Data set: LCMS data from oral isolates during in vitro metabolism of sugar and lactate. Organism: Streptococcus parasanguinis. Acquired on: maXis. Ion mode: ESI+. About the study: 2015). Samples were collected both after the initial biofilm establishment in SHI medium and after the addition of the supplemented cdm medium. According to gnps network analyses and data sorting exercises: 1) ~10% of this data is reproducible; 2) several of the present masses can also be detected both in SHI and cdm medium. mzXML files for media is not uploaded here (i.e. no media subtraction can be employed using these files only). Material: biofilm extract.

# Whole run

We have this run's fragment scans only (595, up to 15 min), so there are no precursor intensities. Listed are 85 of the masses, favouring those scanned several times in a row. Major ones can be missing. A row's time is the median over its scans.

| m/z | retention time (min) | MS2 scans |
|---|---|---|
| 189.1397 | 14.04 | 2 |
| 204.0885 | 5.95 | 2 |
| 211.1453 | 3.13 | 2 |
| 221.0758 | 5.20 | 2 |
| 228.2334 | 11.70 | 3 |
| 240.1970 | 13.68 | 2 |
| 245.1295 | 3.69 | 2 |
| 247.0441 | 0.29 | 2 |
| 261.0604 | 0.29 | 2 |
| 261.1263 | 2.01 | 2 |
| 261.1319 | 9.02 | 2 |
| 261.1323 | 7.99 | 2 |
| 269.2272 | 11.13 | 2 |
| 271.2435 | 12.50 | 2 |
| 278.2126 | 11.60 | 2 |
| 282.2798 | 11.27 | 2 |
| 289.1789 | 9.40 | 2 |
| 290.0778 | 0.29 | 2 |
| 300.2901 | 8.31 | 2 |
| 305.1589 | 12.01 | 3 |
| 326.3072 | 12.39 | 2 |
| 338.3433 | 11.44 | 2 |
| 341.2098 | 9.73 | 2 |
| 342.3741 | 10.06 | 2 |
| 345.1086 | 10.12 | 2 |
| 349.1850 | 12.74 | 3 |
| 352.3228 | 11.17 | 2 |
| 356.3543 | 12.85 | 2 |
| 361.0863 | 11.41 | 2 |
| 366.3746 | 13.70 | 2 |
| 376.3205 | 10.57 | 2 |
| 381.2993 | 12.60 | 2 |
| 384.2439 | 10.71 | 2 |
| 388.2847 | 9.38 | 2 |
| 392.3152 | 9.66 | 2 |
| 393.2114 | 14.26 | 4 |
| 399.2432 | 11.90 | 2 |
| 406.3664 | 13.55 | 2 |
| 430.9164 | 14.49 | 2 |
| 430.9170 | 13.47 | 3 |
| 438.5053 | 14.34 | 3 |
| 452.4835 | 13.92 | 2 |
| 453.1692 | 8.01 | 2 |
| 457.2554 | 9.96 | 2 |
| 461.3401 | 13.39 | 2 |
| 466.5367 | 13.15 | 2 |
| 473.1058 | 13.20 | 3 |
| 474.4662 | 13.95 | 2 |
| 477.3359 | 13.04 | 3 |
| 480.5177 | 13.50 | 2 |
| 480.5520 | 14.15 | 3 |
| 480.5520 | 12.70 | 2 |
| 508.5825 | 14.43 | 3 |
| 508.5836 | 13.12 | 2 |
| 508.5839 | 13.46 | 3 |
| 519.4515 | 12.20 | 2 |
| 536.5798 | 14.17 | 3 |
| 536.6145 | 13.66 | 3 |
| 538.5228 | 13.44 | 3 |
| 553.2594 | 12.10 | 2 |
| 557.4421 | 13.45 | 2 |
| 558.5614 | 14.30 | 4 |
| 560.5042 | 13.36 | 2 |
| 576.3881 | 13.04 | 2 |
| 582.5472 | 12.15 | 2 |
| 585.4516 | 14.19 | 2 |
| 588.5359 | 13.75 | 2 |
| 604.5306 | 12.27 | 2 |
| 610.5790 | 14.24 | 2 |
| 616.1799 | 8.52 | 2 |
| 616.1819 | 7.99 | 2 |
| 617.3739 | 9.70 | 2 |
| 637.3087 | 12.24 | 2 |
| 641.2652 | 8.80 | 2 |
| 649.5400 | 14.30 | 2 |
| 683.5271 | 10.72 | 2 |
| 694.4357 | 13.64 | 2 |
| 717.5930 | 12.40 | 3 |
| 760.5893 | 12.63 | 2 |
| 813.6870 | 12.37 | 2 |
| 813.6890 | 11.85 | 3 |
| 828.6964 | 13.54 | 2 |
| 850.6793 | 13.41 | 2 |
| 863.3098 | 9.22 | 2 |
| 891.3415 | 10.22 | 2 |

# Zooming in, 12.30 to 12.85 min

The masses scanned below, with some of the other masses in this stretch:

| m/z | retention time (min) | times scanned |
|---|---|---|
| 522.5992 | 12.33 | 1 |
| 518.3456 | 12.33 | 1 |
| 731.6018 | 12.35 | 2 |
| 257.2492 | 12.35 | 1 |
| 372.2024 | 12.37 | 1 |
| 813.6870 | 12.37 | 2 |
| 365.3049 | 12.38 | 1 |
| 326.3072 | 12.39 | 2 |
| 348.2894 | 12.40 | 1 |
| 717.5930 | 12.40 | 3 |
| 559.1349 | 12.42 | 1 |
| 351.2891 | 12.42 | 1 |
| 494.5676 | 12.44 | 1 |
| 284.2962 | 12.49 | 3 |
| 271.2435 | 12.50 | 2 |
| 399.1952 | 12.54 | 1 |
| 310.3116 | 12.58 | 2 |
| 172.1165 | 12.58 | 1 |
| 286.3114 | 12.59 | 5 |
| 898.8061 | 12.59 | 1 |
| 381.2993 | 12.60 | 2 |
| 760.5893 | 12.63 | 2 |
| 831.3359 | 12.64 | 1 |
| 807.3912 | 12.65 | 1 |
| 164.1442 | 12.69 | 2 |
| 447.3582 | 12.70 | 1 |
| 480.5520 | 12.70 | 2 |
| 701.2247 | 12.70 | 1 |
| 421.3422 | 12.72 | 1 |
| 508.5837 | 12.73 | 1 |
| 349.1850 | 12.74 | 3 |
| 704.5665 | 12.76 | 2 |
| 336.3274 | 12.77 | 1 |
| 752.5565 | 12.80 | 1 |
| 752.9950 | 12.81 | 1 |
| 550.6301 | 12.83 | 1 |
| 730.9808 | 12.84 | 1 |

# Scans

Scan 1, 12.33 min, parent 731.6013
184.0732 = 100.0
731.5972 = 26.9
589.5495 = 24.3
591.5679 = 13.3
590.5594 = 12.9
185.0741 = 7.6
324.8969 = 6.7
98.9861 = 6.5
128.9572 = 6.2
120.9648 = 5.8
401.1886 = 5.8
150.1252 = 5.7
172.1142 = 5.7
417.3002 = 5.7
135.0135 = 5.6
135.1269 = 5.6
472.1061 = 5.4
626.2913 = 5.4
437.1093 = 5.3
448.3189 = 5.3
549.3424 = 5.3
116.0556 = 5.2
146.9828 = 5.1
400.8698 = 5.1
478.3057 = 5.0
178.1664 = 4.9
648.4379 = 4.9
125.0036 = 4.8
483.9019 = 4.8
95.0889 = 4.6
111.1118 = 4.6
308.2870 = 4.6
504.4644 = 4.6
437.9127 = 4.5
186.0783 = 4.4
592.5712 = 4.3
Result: The ion is C41H84N2O6P+. A better scan would help confirm this.

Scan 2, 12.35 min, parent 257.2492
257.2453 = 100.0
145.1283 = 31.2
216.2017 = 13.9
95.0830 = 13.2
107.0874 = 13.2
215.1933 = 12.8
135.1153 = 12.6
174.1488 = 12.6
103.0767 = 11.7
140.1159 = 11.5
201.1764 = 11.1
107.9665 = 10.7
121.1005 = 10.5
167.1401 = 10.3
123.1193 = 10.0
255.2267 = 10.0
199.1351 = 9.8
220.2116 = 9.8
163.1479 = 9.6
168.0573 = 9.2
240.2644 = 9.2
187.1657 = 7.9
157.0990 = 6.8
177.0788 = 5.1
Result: Tentative composition C16H33O2+. Some main peaks are unassigned, so the spectrum may be mixed.

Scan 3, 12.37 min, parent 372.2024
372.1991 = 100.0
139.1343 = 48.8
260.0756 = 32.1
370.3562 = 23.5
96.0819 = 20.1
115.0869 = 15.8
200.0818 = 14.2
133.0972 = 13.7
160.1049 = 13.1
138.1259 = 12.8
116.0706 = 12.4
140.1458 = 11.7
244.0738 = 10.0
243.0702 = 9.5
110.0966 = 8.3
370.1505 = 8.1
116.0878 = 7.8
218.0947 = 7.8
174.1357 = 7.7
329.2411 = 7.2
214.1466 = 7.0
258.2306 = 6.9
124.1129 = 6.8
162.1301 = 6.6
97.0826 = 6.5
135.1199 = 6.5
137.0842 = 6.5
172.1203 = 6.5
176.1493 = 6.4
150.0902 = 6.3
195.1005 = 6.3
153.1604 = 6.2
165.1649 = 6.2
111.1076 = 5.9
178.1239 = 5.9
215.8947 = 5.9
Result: Small ions: 165.1649 C12H21+, 124.1129 C8H14N+, 116.0706 C5H10NO2+, 115.0869 C5H11N2O+, 96.0819 C6H10N+.

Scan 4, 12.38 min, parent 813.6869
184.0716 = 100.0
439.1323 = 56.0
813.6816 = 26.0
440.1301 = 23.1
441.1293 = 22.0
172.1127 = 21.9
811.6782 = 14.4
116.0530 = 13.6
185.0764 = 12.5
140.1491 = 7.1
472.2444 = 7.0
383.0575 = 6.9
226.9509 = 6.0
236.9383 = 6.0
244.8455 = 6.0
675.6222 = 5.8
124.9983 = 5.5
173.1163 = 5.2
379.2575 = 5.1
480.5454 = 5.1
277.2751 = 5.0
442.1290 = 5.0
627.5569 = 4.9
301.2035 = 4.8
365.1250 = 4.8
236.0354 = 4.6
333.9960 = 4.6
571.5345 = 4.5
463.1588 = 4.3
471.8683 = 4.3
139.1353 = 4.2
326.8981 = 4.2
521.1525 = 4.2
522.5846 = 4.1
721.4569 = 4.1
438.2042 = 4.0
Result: Likely the lipid SM 42:2;O2 (C47H93N2O6P, [M+H]+).

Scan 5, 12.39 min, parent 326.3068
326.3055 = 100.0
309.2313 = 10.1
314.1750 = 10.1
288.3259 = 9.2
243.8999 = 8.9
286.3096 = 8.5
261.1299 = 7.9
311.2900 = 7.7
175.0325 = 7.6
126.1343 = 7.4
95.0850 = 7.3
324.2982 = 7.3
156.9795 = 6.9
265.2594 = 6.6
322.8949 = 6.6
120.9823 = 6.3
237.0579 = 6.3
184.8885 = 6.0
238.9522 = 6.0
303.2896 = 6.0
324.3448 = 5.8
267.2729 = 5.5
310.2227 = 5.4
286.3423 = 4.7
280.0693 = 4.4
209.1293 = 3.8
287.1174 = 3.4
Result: Tentative composition C20H40NO2+.

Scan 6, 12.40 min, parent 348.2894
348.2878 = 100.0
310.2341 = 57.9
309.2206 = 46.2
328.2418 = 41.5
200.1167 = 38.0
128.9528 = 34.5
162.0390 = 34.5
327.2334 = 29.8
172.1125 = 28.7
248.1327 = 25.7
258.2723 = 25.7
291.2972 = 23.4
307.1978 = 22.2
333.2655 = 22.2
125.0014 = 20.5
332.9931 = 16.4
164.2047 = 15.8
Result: Tentative composition C20H39NNaO2+. Another ion of the same compound would help confirm this. Some main peaks are unassigned, so the spectrum may be mixed.

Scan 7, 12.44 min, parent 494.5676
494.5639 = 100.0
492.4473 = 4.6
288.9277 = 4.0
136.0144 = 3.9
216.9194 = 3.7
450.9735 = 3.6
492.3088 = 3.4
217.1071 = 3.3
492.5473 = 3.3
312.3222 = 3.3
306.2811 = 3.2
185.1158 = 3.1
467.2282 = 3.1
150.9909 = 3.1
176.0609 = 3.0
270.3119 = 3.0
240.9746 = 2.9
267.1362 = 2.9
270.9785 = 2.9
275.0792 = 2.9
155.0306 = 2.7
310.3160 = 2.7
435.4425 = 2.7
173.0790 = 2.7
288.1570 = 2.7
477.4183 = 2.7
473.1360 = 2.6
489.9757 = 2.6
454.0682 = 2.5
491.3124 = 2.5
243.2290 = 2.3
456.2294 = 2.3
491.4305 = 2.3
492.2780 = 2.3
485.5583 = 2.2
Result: Tentative composition C34H72N+. A better scan would help confirm this.

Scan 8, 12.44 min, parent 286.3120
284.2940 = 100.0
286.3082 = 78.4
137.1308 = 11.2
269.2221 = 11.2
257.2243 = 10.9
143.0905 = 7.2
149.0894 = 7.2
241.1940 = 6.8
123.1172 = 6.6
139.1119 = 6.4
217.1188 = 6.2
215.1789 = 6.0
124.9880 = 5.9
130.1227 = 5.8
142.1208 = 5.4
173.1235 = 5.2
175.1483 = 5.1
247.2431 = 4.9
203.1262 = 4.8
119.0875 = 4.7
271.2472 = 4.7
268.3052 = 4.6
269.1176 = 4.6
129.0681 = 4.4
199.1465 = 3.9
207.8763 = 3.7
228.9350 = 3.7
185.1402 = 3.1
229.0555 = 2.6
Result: Tentative composition C18H40NO+.

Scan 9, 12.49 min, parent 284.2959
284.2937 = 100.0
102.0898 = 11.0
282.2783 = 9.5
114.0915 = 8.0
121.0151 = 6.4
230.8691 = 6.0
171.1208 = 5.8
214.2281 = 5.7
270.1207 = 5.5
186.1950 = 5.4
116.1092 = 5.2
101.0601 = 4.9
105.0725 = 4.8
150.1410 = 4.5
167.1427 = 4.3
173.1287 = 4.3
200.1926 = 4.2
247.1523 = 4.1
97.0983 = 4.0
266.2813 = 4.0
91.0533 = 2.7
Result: Precursor loses H2O to 266.2813. C18H38NO+; most likely C18H37NO as [M+H]+. No structure assigned.

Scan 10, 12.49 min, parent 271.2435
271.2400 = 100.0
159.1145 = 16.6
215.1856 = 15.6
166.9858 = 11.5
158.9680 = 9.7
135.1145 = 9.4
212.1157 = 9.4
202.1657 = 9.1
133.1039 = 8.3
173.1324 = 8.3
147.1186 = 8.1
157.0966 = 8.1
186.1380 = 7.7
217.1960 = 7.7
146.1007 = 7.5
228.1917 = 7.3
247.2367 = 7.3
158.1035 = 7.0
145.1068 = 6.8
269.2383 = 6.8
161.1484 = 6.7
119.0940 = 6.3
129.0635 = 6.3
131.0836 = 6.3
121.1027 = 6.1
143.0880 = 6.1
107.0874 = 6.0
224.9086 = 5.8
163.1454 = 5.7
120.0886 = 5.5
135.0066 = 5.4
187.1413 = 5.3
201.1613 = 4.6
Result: The ion is C20H31+. A better scan would help confirm this.

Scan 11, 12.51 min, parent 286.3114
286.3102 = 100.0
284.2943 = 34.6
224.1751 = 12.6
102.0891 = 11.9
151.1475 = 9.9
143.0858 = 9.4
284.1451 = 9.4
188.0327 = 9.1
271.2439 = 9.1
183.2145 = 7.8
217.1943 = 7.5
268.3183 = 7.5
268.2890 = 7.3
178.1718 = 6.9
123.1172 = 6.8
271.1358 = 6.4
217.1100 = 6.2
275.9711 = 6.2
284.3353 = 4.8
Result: Tentative composition C18H40NO+. A better scan would help confirm this.

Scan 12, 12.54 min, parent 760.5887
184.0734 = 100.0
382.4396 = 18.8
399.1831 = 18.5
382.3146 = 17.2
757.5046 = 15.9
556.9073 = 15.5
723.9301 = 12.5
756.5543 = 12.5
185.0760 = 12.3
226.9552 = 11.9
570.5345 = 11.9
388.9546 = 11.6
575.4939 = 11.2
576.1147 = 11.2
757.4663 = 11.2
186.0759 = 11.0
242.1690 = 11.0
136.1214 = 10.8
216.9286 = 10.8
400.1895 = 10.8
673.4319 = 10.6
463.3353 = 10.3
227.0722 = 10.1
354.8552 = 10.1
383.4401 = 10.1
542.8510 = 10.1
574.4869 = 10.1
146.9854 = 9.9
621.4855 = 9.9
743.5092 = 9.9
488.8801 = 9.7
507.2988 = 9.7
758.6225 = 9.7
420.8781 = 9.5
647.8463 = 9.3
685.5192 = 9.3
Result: Likely the lipid PC 34:1 (C42H82NO8P, [M+H]+).

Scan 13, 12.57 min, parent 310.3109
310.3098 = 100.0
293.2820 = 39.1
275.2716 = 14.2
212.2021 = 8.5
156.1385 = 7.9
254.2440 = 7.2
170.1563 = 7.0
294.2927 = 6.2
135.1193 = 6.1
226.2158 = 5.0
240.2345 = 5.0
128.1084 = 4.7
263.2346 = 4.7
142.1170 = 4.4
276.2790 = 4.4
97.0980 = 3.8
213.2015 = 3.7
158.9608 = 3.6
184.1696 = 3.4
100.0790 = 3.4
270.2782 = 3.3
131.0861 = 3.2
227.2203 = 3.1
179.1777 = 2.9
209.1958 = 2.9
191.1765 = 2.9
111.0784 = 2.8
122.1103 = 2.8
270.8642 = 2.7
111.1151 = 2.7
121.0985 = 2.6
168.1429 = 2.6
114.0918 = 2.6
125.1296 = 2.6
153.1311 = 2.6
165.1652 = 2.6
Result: Precursor loses NH3 to 293.2820, H2O + NH3 to 275.2716, C4H8 to 254.2440. Tentative composition C20H40NO+.

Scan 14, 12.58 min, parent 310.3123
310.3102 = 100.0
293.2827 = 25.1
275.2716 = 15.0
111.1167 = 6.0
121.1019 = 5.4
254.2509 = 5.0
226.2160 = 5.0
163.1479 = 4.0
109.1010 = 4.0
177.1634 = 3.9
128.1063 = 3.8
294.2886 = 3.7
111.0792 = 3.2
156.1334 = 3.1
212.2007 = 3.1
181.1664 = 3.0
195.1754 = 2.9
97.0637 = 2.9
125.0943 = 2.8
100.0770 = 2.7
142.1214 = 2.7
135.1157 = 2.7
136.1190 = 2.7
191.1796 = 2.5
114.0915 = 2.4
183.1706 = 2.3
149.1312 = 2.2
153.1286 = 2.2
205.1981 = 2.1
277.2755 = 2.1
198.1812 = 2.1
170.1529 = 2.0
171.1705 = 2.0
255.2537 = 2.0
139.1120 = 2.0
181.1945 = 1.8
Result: Precursor loses NH3 to 293.2827, H2O + NH3 to 275.2716. Tentative composition C20H40NO+.

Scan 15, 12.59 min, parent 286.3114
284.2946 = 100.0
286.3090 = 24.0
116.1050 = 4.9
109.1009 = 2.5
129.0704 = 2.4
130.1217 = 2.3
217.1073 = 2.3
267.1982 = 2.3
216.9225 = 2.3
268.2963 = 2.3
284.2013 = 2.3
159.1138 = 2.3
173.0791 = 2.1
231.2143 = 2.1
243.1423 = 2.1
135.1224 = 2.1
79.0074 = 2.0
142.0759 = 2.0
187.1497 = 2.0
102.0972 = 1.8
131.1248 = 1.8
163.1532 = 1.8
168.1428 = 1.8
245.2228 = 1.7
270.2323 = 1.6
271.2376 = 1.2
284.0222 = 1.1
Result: The ion is C18H40NO+.

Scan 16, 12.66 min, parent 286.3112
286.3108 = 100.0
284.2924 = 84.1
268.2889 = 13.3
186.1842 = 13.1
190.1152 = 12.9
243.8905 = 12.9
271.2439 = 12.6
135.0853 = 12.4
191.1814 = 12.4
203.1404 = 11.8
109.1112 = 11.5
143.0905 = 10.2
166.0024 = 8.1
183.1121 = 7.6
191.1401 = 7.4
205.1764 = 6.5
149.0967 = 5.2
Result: Tentative composition C18H40NO+. A better scan would help confirm this.

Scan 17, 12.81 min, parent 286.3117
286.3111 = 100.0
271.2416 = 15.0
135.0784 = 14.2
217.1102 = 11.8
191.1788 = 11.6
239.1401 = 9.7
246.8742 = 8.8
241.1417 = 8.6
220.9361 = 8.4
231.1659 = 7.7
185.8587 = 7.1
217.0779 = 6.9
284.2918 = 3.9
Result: Tentative composition C18H40NO+. A better scan would help confirm this.

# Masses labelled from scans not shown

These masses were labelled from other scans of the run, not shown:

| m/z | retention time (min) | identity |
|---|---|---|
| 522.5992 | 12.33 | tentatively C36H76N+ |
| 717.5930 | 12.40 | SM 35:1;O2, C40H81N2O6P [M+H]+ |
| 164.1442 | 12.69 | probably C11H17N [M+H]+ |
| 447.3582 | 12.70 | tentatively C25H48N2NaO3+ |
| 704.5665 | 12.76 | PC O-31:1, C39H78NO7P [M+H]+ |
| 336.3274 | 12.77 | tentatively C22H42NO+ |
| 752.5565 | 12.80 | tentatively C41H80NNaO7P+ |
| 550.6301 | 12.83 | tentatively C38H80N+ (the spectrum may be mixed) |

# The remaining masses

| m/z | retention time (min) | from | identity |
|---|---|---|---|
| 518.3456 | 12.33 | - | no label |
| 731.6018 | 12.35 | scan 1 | probably C41H84N2O6P+ |
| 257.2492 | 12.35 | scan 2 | tentatively C16H33O2+ (the spectrum may be mixed) |
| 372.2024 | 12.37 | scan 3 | no label |
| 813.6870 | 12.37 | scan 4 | likely SM 42:2;O2, C47H93N2O6P [M+H]+ |
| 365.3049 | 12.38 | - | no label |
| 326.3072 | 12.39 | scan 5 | tentatively C20H40NO2+ |
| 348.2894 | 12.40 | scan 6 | tentatively C20H39NNaO2+ (the spectrum may be mixed) |
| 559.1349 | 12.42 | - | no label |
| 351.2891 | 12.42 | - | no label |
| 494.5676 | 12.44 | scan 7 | tentatively C34H72N+ |
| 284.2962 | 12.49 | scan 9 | probably C18H37NO [M+H]+ |
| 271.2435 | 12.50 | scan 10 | probably C20H31+ |
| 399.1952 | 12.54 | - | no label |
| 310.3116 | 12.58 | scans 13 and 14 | tentatively C20H40NO+ |
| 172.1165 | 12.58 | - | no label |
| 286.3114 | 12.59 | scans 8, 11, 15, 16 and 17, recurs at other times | tentatively C18H40NO+ (perhaps background, or a peak's tail) |
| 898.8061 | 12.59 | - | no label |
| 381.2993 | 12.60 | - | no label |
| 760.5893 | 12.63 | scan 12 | likely PC 34:1, C42H82NO8P [M+H]+ |
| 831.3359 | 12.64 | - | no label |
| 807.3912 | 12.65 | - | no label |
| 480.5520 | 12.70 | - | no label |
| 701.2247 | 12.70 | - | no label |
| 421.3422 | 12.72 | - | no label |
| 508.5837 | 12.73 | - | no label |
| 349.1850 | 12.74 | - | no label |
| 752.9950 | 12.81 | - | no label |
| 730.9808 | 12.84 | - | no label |